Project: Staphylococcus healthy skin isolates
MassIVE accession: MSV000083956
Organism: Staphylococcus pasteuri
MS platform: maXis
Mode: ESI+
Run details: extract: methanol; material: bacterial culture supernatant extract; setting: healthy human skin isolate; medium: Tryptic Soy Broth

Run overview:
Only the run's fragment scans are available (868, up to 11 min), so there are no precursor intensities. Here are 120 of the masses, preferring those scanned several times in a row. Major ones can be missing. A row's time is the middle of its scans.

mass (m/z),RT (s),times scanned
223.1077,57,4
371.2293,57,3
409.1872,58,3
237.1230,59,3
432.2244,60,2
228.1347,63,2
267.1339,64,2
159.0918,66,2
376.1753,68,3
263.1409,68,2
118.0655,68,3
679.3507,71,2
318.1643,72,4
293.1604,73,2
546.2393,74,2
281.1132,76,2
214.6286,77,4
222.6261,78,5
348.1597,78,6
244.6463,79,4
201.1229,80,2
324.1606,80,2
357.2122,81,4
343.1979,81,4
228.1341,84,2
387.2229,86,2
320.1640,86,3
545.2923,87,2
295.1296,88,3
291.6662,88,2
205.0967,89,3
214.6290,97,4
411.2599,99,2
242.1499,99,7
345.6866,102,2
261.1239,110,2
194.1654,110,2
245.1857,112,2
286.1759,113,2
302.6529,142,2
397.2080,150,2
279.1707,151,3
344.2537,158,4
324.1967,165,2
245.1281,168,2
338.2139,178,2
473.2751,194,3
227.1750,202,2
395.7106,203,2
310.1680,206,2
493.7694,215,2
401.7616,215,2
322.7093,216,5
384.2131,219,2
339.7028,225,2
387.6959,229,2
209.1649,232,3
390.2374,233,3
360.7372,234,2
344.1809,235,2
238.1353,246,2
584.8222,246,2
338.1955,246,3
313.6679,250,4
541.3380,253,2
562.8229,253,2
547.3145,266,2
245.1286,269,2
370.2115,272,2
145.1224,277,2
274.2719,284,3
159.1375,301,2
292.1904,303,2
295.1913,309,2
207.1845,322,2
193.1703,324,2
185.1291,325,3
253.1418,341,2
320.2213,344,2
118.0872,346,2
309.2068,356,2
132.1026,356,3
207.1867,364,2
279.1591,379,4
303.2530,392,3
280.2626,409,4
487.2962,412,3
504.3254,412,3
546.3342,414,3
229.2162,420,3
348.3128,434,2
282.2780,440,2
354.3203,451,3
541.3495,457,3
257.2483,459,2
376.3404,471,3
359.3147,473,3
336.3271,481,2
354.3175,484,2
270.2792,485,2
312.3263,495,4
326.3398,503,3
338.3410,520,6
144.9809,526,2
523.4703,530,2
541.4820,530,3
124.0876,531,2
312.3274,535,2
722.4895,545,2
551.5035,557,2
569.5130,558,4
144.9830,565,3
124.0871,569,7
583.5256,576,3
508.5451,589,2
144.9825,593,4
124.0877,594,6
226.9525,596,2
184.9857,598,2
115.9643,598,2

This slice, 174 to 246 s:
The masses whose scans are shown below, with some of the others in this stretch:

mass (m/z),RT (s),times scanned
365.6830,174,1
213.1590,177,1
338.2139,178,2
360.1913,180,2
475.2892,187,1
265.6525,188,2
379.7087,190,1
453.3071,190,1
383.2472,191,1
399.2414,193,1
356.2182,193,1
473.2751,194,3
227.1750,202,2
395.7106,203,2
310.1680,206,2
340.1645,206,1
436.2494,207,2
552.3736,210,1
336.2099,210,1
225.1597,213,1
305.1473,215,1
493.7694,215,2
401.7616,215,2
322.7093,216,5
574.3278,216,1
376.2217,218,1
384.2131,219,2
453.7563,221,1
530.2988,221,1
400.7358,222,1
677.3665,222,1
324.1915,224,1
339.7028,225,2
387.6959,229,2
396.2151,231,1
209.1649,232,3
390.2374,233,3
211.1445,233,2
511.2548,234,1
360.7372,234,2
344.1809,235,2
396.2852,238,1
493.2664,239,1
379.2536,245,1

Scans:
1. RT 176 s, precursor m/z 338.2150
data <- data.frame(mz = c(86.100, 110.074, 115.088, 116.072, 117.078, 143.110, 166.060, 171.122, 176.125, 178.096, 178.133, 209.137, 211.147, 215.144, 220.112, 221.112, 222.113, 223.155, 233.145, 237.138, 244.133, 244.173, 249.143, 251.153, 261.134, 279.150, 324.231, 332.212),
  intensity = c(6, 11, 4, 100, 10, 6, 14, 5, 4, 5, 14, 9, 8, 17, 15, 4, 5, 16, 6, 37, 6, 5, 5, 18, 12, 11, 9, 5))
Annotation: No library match. Tentative formulas, best first: C15H32NO7+ 0.28. Small ions: 116.072 C5H10NO2+.

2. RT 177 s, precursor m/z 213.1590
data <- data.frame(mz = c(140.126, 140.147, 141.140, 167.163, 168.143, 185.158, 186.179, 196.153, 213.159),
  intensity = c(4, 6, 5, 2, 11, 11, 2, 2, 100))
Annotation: Best ion formula, uncertain: C11H21N2O2+.

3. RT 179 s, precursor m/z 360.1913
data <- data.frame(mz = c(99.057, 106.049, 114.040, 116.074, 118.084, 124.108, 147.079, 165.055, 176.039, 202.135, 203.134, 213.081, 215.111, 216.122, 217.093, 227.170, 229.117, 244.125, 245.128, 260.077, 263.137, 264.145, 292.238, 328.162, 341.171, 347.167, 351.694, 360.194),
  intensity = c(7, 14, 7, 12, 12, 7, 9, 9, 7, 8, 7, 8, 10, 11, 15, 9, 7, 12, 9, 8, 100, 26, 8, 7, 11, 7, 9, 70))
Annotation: Best ion formula, uncertain: C19H26N3O4+.
Ranked candidates for C19H25N3O4 [M+H]+: Pro-Pro-Phe, O=C(O)C(Cc1ccccc1)NC(=O)C1CCCN1C(=O)C1CCCN1 0.38; Pro-Phe-Pro, O=C(NC(Cc1ccccc1)C(=O)N1CCCC1C(=O)O)C1CCCN1 0.08; none of these 0.54
Fragment ions: 360.194: C19H26N3O4+ (precursor); 328.162: C18H22N3O3+ (loss of CH4O); 263.137: C14H19N2O3+ (loss of C5H7NO); 245.128: C14H17N2O2+; 229.117: C10H17N2O4+; 216.122: C10H18NO4+; 202.135: C12H16N3+; 165.055: C9H9O3+; 147.079: C10H11O+; 118.084: C5H12NO2+; 106.049: C3H8NO3+

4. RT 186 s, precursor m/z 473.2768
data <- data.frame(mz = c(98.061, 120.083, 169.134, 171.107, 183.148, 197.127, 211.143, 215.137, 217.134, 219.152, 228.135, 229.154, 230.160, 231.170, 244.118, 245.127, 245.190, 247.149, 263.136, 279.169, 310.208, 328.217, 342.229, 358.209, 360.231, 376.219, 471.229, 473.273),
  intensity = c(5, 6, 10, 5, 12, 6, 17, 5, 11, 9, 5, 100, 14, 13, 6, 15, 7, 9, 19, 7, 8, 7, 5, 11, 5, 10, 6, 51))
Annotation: Ion C25H37N4O5+, likely [M+H]+ of C25H36N4O5; structure open. This scan alone may not settle the call.
Ranked candidates for C25H36N4O5 [M+H]+: CCC(C)C(NC(=O)C1CCCN1C(=O)C(Cc1ccccc1)NC(=O)C1CCCN1)C(=O)O (in silico) 0.15; CC(C)CC(NC(=O)C1CCCN1C(=O)C(Cc1ccccc1)NC(=O)C1CCCN1)C(=O)O (in silico) 0.03; none of these 0.82
Fragment ions: 473.273: C25H37N4O5+ (precursor); 376.219: C20H30N3O4+ (loss of C5H7NO); 358.209: C20H28N3O3+; 342.229: C18H32NO5+; 279.169: C15H23N2O3+; 247.149: C19H19+; 245.190: C17H25O+; 244.118: C11H18NO5+; 231.170: C11H23N2O3+; 229.154: C11H21N2O3+; 228.135: C10H18N3O3+; 217.134: C13H17N2O+; 215.137: C10H19N2O3+; 211.143: C11H19N2O2+; 197.127: C10H17N2O2+; 183.148: C10H19N2O+; 169.134: C9H17N2O+; 98.061: C5H8NO+

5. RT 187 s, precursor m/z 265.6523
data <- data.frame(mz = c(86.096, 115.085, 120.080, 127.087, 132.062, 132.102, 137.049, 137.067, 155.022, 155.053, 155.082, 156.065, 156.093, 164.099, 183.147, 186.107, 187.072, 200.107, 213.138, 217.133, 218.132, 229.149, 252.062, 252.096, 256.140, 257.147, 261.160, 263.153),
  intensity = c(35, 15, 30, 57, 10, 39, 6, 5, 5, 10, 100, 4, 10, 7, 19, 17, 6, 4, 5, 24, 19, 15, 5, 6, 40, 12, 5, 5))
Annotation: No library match. Formula: undetermined.

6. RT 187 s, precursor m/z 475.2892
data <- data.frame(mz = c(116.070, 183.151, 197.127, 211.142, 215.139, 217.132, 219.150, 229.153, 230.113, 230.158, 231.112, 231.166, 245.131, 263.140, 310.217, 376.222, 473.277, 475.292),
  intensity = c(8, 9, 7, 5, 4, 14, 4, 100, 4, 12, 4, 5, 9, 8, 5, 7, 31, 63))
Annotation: Best ion formula, uncertain: C23H40N4NaO5+. Another ion of the same compound would help confirm this.
Fragment ions: 475.292: C23H40N4NaO5+ (precursor); 263.140: C14H19N2O3+; 219.150: C13H19N2O+; 183.151: C10H19N2O+; 116.070: C5H10NO2+

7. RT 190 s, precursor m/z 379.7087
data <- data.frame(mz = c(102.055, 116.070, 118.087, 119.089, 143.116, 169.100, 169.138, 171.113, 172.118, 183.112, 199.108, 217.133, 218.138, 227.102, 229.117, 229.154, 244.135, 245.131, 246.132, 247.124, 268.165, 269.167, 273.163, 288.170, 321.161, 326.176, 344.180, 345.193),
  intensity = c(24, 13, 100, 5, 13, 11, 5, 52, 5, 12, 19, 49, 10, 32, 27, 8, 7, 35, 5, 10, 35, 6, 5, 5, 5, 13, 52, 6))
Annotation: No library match. Formula: undetermined. Small ions: 118.087 C5H12NO2+, 116.070 C5H10NO2+, 102.055 C4H8NO2+.

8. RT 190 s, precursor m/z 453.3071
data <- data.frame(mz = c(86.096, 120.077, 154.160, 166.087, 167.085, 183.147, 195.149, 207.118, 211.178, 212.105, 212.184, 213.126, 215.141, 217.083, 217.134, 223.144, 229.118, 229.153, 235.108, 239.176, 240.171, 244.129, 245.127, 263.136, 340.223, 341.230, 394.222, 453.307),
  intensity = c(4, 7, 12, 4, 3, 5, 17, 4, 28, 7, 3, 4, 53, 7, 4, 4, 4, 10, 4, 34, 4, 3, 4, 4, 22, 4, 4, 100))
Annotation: Best ion formula, uncertain: C23H41N4O5+.
Fragment ions: 453.307: C23H41N4O5+ (precursor); 244.129: C10H18N3O4+; 240.171: C12H22N3O2+; 235.108: C12H15N2O3+; 229.153: C11H21N2O3+; 229.118: C10H17N2O4+; 223.144: C12H19N2O2+; 217.134: C13H17N2O+; 217.083: C8H13N2O5+; 213.126: C15H17O+; 211.178: C12H23N2O+; 207.118: C16H15+; 195.149: C11H19N2O+; 183.147: C10H19N2O+; 167.085: C13H11+; 166.087: C9H12NO2+; 154.160: C10H20N+; 120.077: C3H10N3O2+; 86.096: C5H12N+

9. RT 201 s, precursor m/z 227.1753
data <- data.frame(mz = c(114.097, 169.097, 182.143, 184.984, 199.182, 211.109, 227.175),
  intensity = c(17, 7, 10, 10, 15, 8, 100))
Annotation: Best ion formula, uncertain: C12H23N2O2+. This scan alone may not settle the call.

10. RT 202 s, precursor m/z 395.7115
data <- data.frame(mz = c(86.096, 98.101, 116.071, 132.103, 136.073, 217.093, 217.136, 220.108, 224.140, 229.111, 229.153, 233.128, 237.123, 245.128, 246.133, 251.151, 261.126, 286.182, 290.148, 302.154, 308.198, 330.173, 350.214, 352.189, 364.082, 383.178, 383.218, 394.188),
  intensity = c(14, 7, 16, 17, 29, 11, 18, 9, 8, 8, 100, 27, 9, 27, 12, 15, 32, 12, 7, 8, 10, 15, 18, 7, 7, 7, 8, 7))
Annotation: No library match. Formula: undetermined. Small ions: 116.071 C5H10NO2+, 86.096 C5H12N+.

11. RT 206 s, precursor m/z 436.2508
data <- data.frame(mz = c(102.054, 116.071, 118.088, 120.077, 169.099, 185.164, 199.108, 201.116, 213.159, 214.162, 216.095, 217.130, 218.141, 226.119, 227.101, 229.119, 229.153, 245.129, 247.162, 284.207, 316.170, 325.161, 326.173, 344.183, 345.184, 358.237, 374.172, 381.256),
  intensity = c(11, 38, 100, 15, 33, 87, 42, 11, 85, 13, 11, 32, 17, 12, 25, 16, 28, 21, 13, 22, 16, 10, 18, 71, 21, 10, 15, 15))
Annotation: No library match. Formula: undetermined. Small ions: 116.071 C5H10NO2+, 102.054 C4H8NO2+.

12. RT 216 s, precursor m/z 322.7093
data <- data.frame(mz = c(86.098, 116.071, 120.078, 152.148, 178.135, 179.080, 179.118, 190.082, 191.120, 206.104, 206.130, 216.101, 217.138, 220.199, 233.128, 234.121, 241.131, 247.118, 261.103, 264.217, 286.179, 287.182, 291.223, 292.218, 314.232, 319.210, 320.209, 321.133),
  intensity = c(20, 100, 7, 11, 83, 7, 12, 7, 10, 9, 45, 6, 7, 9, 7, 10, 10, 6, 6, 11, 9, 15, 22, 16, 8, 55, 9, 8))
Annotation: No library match. Formula: undetermined. Small ions: 116.071 C5H10NO2+, 86.098 C5H12N+.

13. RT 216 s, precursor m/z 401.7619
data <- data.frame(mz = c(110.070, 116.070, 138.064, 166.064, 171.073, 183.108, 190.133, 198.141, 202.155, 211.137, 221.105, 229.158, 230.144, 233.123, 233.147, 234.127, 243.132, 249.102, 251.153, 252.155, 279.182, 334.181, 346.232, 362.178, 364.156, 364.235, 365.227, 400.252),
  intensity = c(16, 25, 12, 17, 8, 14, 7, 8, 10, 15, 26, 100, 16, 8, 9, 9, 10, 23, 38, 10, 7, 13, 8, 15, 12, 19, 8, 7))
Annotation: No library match. Formula: undetermined. Small ions: 116.070 C5H10NO2+.

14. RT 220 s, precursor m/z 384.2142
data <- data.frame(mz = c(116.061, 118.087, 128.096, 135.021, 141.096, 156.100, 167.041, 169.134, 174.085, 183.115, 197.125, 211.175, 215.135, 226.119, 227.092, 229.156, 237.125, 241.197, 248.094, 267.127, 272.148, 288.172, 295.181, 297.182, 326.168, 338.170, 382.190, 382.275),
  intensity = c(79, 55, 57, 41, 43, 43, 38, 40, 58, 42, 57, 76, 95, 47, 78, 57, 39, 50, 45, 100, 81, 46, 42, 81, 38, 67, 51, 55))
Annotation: Ion C18H30N3O6+, likely [M+H]+ of C18H29N3O6; structure open. This scan alone may not settle the call.
Fragment ions: 338.170: C16H24N3O5+ (loss of C2H6O); 326.168: C15H24N3O5+ (loss of C3H6O); 297.182: C15H25N2O4+ (loss of C3H5NO2); 288.172: C16H22N3O2+; 272.148: C13H22NO5+; 227.092: C11H15O5+; 226.119: C10H16N3O3+; 183.115: C14H15+; 174.085: C6H12N3O3+; 169.134: C9H17N2O+; 118.087: C5H12NO2+

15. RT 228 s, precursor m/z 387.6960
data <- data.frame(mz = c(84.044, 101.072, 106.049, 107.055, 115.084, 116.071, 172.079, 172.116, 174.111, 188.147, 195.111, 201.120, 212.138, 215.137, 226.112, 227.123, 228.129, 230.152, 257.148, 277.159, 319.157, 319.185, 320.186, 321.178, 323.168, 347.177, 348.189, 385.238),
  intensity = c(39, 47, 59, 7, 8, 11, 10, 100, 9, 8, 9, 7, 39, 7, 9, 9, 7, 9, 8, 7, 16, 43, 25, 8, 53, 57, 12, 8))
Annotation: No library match. Formula: undetermined. Small ions: 116.071 C5H10NO2+, 106.049 C3H8NO3+, 101.072 C4H9N2O+.

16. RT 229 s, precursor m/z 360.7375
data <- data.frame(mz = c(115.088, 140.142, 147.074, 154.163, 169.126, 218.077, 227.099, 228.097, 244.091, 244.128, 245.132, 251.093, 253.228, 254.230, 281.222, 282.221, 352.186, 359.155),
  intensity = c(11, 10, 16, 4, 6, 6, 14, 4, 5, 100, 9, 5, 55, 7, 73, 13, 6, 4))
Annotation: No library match. Formula: undetermined. Small ions: 140.142 C9H18N+, 115.088 C5H11N2O+.

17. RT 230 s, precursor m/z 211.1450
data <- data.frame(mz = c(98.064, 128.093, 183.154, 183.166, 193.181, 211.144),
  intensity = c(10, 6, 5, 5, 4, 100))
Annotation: Best ion formula, uncertain: C11H19N2O2+.

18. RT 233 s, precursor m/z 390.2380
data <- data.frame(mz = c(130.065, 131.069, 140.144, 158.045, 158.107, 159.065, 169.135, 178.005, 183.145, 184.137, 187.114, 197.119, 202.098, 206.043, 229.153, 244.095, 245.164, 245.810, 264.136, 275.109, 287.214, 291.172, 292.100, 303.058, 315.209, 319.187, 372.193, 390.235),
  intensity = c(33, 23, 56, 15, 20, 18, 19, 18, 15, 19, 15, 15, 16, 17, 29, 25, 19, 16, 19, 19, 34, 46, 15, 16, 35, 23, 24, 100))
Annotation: Best ion formula, uncertain: C21H32N3O4+. This scan alone may not settle the call.
Fragment ions: 390.235: C21H32N3O4+ (precursor); 319.187: C19H27O4+ (loss of C2H5N3); 315.209: C19H27N2O2+ (loss of C2H5NO2); 291.172: C16H23N2O3+ (loss of C5H9NO); 287.214: C18H27N2O+; 245.164: C15H21N2O+; 244.095: C14H14NO3+; 229.153: C11H21N2O3+; 206.043: C10H8NO4+; 202.098: C11H12N3O+; 187.114: C13H15O+; 159.065: C7H11O4+; 158.045: C6H8NO4+; 140.144: C9H18N+; 130.065: C9H8N+

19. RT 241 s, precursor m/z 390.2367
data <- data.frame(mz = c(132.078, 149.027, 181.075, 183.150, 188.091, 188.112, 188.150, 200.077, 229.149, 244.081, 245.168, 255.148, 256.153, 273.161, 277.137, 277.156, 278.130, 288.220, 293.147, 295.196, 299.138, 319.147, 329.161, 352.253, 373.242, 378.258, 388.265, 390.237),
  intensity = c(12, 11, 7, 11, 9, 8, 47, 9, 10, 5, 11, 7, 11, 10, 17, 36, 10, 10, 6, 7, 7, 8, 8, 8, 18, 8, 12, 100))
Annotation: Best ion formula, uncertain: C21H32N3O4+. This scan alone may not settle the call.
Fragment ions: 390.237: C21H32N3O4+ (precursor); 293.147: C15H21N2O4+ (loss of C6H11N); 273.161: C16H21N2O2+; 256.153: C13H22NO4+; 255.148: C16H19N2O+; 188.091: C8H14NO4+; 183.150: C10H19N2O+; 181.075: C12H9N2+; 132.078: C4H10N3O2+

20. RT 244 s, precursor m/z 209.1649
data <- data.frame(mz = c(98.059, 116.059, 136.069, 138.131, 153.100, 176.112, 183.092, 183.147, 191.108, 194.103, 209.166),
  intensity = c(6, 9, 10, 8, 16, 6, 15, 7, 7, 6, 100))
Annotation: Composition C12H21N2O+; not identified further. This scan alone may not settle the call.

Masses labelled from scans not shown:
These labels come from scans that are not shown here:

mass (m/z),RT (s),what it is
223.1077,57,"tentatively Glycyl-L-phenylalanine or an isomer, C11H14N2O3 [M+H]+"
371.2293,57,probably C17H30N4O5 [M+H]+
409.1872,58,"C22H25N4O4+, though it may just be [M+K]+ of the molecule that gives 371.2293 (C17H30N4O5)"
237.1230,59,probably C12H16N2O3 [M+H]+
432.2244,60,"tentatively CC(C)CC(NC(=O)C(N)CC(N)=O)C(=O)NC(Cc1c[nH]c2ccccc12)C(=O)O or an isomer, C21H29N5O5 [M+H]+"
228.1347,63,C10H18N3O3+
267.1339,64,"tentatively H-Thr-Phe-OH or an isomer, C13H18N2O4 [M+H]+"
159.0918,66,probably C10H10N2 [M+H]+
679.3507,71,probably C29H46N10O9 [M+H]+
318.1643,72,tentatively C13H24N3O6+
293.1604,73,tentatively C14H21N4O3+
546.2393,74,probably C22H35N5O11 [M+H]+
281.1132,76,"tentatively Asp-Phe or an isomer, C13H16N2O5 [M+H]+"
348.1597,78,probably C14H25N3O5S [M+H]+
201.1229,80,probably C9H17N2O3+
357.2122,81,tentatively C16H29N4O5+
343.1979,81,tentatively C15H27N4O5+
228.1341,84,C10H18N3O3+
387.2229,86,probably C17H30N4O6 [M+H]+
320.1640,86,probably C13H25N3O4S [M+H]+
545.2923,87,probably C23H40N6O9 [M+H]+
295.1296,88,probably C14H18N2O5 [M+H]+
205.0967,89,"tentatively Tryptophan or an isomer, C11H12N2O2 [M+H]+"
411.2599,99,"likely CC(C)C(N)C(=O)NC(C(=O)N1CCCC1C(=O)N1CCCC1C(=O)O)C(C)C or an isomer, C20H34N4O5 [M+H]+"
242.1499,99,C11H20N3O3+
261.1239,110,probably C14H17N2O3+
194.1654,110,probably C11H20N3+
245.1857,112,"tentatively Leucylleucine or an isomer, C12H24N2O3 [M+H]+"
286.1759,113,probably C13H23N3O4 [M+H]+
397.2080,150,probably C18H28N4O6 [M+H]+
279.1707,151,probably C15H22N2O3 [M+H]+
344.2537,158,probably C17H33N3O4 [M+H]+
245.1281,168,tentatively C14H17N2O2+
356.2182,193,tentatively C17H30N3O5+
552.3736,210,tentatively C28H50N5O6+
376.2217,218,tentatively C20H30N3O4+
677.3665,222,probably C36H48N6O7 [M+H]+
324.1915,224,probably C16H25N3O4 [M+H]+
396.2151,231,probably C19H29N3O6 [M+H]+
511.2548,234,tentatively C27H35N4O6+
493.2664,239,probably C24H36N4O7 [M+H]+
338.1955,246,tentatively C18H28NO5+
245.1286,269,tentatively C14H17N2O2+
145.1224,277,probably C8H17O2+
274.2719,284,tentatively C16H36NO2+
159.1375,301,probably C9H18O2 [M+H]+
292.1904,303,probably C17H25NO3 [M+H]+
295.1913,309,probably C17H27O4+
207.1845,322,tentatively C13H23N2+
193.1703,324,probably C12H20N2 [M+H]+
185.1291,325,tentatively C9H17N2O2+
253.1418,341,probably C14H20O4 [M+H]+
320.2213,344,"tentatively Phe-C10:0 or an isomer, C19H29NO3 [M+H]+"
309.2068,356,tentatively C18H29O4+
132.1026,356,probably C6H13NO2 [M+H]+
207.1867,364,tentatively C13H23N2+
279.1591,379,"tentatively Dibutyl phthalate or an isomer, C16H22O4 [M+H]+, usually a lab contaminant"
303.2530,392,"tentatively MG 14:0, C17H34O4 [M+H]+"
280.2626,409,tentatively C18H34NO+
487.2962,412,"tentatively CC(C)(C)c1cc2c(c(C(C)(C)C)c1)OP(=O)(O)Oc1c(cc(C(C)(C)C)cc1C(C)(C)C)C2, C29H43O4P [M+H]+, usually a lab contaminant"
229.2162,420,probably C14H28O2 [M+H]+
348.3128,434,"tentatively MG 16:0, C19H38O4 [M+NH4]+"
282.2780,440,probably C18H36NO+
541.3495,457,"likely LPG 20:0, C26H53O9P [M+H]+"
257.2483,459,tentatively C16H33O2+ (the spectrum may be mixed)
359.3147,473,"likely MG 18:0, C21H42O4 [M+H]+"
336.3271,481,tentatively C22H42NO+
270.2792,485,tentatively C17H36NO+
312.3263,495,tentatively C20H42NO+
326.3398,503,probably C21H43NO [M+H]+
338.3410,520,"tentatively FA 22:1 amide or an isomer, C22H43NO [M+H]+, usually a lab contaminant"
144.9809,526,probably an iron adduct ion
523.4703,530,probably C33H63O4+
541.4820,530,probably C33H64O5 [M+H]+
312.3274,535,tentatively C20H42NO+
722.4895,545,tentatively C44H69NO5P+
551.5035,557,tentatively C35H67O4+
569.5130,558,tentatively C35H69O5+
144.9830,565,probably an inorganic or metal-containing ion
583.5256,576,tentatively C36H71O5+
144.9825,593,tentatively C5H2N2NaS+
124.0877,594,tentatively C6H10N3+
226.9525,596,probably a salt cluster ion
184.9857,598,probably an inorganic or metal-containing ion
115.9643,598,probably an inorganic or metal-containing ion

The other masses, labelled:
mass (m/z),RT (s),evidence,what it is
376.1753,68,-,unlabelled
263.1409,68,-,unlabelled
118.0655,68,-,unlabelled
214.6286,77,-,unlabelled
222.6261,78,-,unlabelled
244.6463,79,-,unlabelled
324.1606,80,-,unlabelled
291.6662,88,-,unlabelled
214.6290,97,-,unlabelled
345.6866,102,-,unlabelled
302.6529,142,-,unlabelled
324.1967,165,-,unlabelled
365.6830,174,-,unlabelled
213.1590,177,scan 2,tentatively C11H21N2O2+
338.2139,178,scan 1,unlabelled
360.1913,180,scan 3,tentatively C19H26N3O4+
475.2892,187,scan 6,tentatively C23H40N4NaO5+
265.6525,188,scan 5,unlabelled
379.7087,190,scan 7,unlabelled
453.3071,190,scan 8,tentatively C23H41N4O5+
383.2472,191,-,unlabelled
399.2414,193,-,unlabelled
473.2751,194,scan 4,probably C25H36N4O5 [M+H]+
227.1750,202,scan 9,tentatively C12H23N2O2+
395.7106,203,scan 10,unlabelled
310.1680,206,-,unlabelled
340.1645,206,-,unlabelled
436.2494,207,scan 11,unlabelled
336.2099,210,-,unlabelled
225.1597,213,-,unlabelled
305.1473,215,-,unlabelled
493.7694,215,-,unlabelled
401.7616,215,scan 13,unlabelled
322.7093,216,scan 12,unlabelled
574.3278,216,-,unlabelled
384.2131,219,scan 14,probably C18H29N3O6 [M+H]+
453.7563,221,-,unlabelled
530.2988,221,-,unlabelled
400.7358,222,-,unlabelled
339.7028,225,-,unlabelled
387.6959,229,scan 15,unlabelled
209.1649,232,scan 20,probably C12H21N2O+
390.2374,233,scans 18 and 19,tentatively C21H32N3O4+
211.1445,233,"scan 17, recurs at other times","tentatively C11H19N2O2+ (perhaps background, or a peak's tail)"
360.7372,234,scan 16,unlabelled
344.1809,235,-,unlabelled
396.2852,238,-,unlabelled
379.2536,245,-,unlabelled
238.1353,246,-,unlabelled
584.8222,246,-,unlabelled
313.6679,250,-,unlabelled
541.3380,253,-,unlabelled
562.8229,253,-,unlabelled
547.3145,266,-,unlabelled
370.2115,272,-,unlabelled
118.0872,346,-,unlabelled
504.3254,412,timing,"probably [M+NH4]+ of the molecule that gives 487.2962 (C29H43O4P), usually a lab contaminant"
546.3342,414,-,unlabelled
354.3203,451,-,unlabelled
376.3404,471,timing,probably [M+NH4]+ of the molecule that gives 359.3147 (likely MG 18:0)
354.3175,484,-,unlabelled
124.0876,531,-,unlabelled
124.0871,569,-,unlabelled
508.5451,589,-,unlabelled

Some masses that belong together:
- At 412 s, 2 masses probably come from one molecule, tentatively CC(C)(C)c1cc2c(c(C(C)(C)C)c1)OP(=O)(O)Oc1c(cc(C(C)(C)C)cc1C(C)(C)C)C2 (C29H43O4P), usually a lab contaminant: 487.2962 [M+H]+ and 504.3254 [M+NH4]+.
- At 473 s, 2 masses probably come from one molecule, likely MG 18:0 (C21H42O4): 359.3147 [M+H]+ and 376.3404 [M+NH4]+.